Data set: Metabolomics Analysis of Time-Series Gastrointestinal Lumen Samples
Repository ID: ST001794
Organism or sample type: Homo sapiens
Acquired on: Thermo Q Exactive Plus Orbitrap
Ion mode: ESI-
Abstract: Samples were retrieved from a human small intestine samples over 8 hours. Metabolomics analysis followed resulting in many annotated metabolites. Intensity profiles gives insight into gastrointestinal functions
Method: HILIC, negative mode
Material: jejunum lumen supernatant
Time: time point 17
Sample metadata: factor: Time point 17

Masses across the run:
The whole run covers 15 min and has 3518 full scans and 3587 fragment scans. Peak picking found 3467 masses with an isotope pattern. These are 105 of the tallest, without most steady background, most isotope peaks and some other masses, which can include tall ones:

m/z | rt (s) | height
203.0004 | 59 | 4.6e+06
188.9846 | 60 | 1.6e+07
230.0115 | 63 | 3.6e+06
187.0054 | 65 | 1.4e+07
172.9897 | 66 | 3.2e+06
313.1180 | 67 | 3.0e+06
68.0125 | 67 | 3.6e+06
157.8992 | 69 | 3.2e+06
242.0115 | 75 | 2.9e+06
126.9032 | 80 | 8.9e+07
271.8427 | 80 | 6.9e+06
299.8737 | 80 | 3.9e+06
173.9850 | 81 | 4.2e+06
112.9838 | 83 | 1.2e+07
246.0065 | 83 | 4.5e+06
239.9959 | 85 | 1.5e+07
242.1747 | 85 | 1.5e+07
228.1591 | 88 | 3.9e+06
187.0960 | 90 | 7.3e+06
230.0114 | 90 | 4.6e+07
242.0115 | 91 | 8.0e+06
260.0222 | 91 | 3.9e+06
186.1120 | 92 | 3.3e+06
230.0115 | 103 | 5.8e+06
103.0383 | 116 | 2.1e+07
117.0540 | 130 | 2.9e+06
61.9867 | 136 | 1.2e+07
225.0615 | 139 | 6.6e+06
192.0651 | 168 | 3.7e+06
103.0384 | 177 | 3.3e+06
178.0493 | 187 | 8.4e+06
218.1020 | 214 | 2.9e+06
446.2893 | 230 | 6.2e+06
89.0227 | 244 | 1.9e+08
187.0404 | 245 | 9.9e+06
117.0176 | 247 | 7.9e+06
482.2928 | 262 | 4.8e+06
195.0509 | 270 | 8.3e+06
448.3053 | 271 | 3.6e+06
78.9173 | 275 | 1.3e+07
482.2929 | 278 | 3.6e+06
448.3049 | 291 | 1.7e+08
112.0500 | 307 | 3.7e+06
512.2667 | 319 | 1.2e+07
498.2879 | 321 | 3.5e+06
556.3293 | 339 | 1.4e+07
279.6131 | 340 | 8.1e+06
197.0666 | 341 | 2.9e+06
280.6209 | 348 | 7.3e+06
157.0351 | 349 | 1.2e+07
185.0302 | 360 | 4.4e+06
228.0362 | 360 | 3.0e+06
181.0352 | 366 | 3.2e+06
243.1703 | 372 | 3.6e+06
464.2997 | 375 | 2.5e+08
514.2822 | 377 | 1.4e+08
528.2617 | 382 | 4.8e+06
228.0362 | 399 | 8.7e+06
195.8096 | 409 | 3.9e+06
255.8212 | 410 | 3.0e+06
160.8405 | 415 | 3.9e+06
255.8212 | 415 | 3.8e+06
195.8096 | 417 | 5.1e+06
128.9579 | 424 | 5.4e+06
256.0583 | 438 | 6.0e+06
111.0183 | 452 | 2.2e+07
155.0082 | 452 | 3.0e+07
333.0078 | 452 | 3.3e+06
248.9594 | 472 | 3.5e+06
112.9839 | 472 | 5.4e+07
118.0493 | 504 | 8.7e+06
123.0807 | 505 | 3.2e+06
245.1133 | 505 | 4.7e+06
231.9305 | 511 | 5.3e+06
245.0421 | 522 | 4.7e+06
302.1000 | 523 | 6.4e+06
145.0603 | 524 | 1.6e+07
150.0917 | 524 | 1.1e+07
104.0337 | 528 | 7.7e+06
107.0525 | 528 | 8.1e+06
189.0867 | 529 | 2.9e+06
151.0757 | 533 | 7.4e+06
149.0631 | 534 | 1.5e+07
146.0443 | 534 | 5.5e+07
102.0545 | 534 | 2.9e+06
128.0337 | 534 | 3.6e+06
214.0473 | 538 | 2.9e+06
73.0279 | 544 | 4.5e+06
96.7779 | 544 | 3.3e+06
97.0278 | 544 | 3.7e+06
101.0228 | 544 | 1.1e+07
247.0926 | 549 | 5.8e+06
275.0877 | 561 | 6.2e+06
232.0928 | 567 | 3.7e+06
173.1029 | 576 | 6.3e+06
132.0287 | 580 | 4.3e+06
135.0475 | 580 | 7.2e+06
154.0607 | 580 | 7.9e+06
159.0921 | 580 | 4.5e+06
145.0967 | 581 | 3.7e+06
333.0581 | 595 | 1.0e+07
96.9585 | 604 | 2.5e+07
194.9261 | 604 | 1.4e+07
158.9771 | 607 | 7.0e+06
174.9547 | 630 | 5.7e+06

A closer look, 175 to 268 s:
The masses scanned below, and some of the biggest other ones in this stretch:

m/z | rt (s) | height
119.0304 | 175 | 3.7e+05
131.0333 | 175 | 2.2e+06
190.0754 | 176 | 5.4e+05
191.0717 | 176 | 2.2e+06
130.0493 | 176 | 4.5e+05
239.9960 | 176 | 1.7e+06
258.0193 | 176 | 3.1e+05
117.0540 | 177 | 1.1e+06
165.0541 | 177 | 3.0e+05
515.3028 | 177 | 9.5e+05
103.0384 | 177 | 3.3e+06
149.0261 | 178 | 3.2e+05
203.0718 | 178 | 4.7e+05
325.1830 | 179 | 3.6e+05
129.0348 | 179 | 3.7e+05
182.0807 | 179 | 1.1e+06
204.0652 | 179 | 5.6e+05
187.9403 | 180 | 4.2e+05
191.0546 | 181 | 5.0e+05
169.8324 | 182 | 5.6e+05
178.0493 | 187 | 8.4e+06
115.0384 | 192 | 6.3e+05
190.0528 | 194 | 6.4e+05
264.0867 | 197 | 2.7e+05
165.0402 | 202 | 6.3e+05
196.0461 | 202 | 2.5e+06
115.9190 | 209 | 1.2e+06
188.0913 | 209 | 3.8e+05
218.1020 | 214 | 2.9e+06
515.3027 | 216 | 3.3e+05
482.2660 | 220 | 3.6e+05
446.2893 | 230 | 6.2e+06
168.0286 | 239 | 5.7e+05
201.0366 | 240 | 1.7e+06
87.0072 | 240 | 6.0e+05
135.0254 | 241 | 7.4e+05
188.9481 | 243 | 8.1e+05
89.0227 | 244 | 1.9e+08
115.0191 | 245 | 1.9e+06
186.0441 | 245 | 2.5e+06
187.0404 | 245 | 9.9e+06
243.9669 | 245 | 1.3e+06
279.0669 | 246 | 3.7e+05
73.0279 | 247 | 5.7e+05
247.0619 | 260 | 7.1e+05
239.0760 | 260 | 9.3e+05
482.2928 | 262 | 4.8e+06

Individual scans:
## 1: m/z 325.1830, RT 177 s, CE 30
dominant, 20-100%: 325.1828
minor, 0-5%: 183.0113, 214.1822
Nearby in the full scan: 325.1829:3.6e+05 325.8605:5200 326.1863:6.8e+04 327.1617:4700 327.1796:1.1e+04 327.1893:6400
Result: Likely formula C18H30O3S ([M-H]-, ion C18H29O3S-). Confidence 0.76. Likely class: Benzene and substituted derivatives. A better scan would help confirm this.
Peak formulas, by exact mass:
325.1828: C18H29O3S- (precursor)
183.0113: C8H7O3S-
Chance of each structure for C18H30O3S [M-H]-:
Dodecylbenzenesulfonic acid, CCCCCCCCCCCCc1ccc(S(=O)(=O)O)cc1: 0.26
4-dodecan-3-ylbenzenesulfonic acid, CCCCCCCCCC(CC)c1ccc(S(=O)(=O)O)cc1: 0.09
2-dodecylbenzenesulfonic acid, CCCCCCCCCCCCc1ccccc1S(=O)(=O)O: 0.04
none of these: 0.61

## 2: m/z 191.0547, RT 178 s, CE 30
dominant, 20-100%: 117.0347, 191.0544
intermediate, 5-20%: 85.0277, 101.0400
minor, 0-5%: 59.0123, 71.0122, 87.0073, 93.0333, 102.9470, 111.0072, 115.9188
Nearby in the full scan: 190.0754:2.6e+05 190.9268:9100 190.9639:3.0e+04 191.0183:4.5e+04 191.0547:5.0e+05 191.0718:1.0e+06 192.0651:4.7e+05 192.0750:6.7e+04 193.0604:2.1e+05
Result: Composition C7H11O6-; not identified further. A better scan would help confirm this. The spectrum may be mixed.

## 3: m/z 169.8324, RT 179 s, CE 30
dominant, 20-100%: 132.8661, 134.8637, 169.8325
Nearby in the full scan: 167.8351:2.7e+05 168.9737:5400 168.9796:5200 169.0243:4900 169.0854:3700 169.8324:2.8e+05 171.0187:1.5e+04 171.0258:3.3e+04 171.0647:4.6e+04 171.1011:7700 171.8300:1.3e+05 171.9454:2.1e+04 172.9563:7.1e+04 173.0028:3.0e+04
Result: Likely inorganic or metal-containing ion. A better scan would help confirm this. Confidence 0.78.

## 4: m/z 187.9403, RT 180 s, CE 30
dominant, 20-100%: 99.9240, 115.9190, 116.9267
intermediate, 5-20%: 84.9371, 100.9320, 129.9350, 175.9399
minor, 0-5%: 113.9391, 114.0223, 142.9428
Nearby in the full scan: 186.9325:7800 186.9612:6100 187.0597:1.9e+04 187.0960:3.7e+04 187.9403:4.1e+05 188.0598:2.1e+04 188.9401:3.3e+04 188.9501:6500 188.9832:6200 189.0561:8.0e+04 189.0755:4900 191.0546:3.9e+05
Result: Likely inorganic or metal-containing ion. Confidence 0.80.

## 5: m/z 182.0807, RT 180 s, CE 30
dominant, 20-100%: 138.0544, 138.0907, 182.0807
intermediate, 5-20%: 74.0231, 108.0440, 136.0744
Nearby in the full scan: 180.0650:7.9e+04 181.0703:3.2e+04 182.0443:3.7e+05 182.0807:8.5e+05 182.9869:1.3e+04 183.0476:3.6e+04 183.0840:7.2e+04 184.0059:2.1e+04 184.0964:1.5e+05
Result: Formula only (level 4): ion C9H12NO3-; adduct uncertain.
Peak formulas, by exact mass:
182.0807: C9H12NO3- (precursor)
138.0907: C8H12NO- (loss of CO2)
138.0544: C7H8NO2- (loss of C2H4O)
136.0744: C8H10NO- (loss of CH2O2)
108.0440: C6H6NO- (loss of C3H6O2)
74.0231: C2H4NO2-

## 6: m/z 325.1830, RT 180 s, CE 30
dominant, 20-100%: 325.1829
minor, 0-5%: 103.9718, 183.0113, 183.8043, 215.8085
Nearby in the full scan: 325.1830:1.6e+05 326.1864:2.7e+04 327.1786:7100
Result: Likely formula C18H30O3S ([M-H]-, ion C18H29O3S-). Confidence 0.93. Likely class: Benzene and substituted derivatives. A better scan would help confirm this.
Peak formulas, by exact mass:
325.1829: C18H29O3S- (precursor)
183.0113: C8H7O3S-
Chance of each structure for C18H30O3S [M-H]-:
4-dodecan-2-ylbenzenesulfonic acid, CCCCCCCCCCC(C)c1ccc(S(=O)(=O)O)cc1: 0.16
4-dodecan-3-ylbenzenesulfonic acid, CCCCCCCCCC(CC)c1ccc(S(=O)(=O)O)cc1: 0.11
4-dodecan-4-ylbenzenesulfonic acid, CCCCCCCCC(CCC)c1ccc(S(=O)(=O)O)cc1: 0.05
4-dodecan-5-ylbenzenesulfonic acid, CCCCCCCC(CCCC)c1ccc(S(=O)(=O)O)cc1: 0.03
none of these: 0.65

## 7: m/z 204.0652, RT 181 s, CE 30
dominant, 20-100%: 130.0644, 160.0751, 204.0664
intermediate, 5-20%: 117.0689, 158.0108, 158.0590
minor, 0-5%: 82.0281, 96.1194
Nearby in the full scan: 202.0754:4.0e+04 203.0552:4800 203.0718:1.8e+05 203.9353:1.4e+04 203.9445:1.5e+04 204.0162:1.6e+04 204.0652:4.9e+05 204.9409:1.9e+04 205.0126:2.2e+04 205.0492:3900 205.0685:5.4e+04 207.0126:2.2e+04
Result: Composition C11H10NO3-; not identified further. Confidence 0.98.
Peak formulas, by exact mass:
204.0664: C11H10NO3- (precursor)
160.0751: C10H10NO- (loss of CO2)
158.0590: C10H8NO- (loss of CH2O2)
130.0644: C9H8N- (loss of C2H2O3)
117.0689: C9H9- (loss of C2HNO3)

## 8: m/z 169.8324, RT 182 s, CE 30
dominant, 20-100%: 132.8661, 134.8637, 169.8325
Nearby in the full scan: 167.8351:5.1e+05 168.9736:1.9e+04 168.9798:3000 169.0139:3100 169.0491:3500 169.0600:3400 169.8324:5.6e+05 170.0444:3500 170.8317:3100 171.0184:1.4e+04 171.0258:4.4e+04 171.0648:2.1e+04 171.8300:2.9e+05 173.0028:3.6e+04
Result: Likely inorganic or metal-containing ion. A better scan would help confirm this. Confidence 0.78.

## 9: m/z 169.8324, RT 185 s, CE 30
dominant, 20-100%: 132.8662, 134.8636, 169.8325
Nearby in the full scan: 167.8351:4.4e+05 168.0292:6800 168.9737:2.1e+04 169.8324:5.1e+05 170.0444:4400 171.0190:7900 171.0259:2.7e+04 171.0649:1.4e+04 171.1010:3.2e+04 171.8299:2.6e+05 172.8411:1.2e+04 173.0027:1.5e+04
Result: Likely inorganic or metal-containing ion. A better scan would help confirm this. Confidence 0.78.

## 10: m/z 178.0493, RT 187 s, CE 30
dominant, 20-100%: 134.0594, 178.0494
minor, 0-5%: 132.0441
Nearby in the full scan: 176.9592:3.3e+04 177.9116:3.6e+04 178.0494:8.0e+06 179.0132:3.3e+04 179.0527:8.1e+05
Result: Tentatively Hippuric acid, O=C(O)CNC(=O)c1ccccc1 (C9H9NO3, [M-H]-). Confidence 0.69.
Peak formulas, by exact mass:
178.0494: C9H8NO3- (precursor)
134.0594: C8H8NO- (loss of CO2)
Chance of each structure for C9H9NO3 [M-H]-:
Hippuric acid, O=C(O)CNC(=O)c1ccccc1: 0.69
none of these: 0.31

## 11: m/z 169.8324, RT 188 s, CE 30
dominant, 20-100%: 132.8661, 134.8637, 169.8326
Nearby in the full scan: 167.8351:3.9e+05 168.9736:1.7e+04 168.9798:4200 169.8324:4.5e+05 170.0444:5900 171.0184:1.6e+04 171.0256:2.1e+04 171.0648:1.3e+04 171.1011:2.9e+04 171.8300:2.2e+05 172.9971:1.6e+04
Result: Likely inorganic or metal-containing ion. A better scan would help confirm this. Confidence 0.78.

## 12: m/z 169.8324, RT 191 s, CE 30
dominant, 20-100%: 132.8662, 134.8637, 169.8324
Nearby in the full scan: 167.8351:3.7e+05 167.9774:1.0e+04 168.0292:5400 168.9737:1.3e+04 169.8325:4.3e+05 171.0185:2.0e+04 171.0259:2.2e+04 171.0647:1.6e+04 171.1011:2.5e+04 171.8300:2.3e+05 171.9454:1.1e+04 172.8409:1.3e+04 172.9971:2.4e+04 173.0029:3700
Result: Likely inorganic or metal-containing ion. A better scan would help confirm this. Confidence 0.78.

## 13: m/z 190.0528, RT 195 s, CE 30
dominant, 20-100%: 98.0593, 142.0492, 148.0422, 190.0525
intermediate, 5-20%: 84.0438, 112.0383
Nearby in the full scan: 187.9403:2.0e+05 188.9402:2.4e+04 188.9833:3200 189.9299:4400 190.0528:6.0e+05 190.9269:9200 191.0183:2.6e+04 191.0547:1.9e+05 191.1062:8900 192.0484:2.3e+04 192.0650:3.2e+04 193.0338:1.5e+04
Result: Level 2: N-acetyl-dl-methionine | C7H13NO3S | [M-H]- | CSCCC(N=C(C)O)C(=O)O Isomers are not excluded. Class: Carboxylic acids and derivatives.
Peak formulas, by exact mass:
190.0525: C7H12NO3S- (precursor)
148.0422: C5H10NO2S- (loss of C2H2O)
142.0492: C6H8NO3- (loss of CH4S)
112.0383: C5H6NO2- (loss of C2H6OS)
98.0593: C5H8NO- (loss of C2H4O2S)
84.0438: C4H6NO-

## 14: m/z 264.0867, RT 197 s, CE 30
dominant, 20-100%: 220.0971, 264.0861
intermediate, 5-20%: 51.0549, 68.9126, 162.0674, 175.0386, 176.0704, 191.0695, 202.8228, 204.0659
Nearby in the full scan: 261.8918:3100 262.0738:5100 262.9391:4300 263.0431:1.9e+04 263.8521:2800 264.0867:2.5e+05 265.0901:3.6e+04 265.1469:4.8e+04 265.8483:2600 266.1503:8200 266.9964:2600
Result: Composition C13H14NO5-; not identified further. Confidence 0.99.
Peak formulas, by exact mass:
264.0861: C13H14NO5- (precursor)
220.0971: C12H14NO3- (loss of CO2)
204.0659: C11H10NO3- (loss of C2H4O2)
191.0695: C11H11O3- (loss of C2H3NO2)
176.0704: C10H10NO2- (loss of C3H4O3)
175.0386: C10H7O3- (loss of C3H7NO2)

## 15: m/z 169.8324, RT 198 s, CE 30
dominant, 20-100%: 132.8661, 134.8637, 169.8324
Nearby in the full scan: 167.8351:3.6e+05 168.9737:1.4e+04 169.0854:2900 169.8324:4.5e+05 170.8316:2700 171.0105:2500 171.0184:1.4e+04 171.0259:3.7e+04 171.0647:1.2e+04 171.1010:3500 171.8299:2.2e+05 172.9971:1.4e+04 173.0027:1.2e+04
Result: Likely inorganic or metal-containing ion. A better scan would help confirm this. Confidence 0.78.

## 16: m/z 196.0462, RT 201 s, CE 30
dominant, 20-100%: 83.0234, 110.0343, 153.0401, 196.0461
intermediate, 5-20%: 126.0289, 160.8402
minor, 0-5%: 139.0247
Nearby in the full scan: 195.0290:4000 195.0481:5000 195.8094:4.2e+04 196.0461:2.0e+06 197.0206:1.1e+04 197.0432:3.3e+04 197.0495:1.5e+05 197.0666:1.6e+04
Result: Formula candidates: C6H6N5O3- 0.82. Top candidate: [M-H]- of C6H7N5O3. Assuming C6H6N5O3-: assigned ions: 153.0401 C5H5N4O2-, 126.0289 C4H4N3O2-, 110.0343 C4H4N3O-, 83.0234 C3H3N2O-. Mass differences fit HNCO to 153.0401.

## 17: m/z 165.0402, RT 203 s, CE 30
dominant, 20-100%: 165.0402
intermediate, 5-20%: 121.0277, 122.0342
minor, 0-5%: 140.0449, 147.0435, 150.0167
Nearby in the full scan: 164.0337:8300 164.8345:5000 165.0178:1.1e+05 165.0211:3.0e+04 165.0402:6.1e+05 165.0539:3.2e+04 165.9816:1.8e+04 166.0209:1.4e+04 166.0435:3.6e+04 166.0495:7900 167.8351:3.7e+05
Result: Composition C5H9O6-; not identified further. May be an in-source fragment.

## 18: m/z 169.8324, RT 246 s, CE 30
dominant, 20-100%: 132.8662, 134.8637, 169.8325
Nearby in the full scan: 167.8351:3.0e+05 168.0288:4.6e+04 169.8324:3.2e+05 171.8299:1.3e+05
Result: Likely inorganic or metal-containing ion. A better scan would help confirm this. Confidence 0.78.

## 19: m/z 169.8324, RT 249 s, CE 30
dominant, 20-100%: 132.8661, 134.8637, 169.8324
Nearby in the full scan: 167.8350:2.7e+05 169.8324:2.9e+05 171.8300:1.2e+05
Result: Likely inorganic or metal-containing ion. A better scan would help confirm this. Confidence 0.78.

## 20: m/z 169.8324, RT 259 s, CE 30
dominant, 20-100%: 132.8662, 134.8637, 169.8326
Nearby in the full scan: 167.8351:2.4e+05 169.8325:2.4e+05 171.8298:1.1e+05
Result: Likely inorganic or metal-containing ion. A better scan would help confirm this. Confidence 0.78.

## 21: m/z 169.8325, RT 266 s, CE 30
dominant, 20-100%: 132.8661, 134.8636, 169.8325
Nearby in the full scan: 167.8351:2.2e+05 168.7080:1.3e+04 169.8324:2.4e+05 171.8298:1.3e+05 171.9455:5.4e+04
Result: Likely inorganic or metal-containing ion. A better scan would help confirm this. Confidence 0.78.

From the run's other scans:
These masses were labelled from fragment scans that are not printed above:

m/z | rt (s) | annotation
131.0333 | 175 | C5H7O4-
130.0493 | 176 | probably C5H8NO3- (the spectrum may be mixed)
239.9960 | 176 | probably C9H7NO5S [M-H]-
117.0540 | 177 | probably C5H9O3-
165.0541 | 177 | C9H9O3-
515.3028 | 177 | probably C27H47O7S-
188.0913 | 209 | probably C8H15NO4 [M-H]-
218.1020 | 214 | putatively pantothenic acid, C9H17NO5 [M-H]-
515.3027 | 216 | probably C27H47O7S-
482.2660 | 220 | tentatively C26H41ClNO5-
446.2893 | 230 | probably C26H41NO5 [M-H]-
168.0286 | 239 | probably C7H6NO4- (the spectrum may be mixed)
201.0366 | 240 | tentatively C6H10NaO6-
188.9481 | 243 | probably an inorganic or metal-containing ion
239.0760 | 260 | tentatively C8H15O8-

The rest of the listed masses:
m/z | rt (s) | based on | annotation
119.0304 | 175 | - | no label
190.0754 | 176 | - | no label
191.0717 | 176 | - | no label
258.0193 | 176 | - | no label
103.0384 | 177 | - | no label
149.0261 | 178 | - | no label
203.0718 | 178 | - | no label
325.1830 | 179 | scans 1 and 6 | probably C18H30O3S [M-H]-
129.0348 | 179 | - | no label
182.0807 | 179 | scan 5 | C9H12NO3-
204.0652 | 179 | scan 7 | C11H10NO3-
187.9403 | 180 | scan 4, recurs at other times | probably an inorganic or metal-containing ion (perhaps background, or a peak's tail)
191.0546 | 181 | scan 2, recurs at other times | probably C7H11O6- (the spectrum may be mixed) (perhaps background, or a peak's tail)
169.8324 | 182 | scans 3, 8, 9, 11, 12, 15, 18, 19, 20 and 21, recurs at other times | probably an inorganic or metal-containing ion (perhaps background, or a peak's tail)
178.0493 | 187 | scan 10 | tentatively Hippuric acid, C9H9NO3 [M-H]-
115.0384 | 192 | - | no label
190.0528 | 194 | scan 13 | putatively N-acetyl-dl-methionine, C7H13NO3S [M-H]-
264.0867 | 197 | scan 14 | C13H14NO5-
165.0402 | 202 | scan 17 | probably C5H9O6-
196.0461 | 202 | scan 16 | no label
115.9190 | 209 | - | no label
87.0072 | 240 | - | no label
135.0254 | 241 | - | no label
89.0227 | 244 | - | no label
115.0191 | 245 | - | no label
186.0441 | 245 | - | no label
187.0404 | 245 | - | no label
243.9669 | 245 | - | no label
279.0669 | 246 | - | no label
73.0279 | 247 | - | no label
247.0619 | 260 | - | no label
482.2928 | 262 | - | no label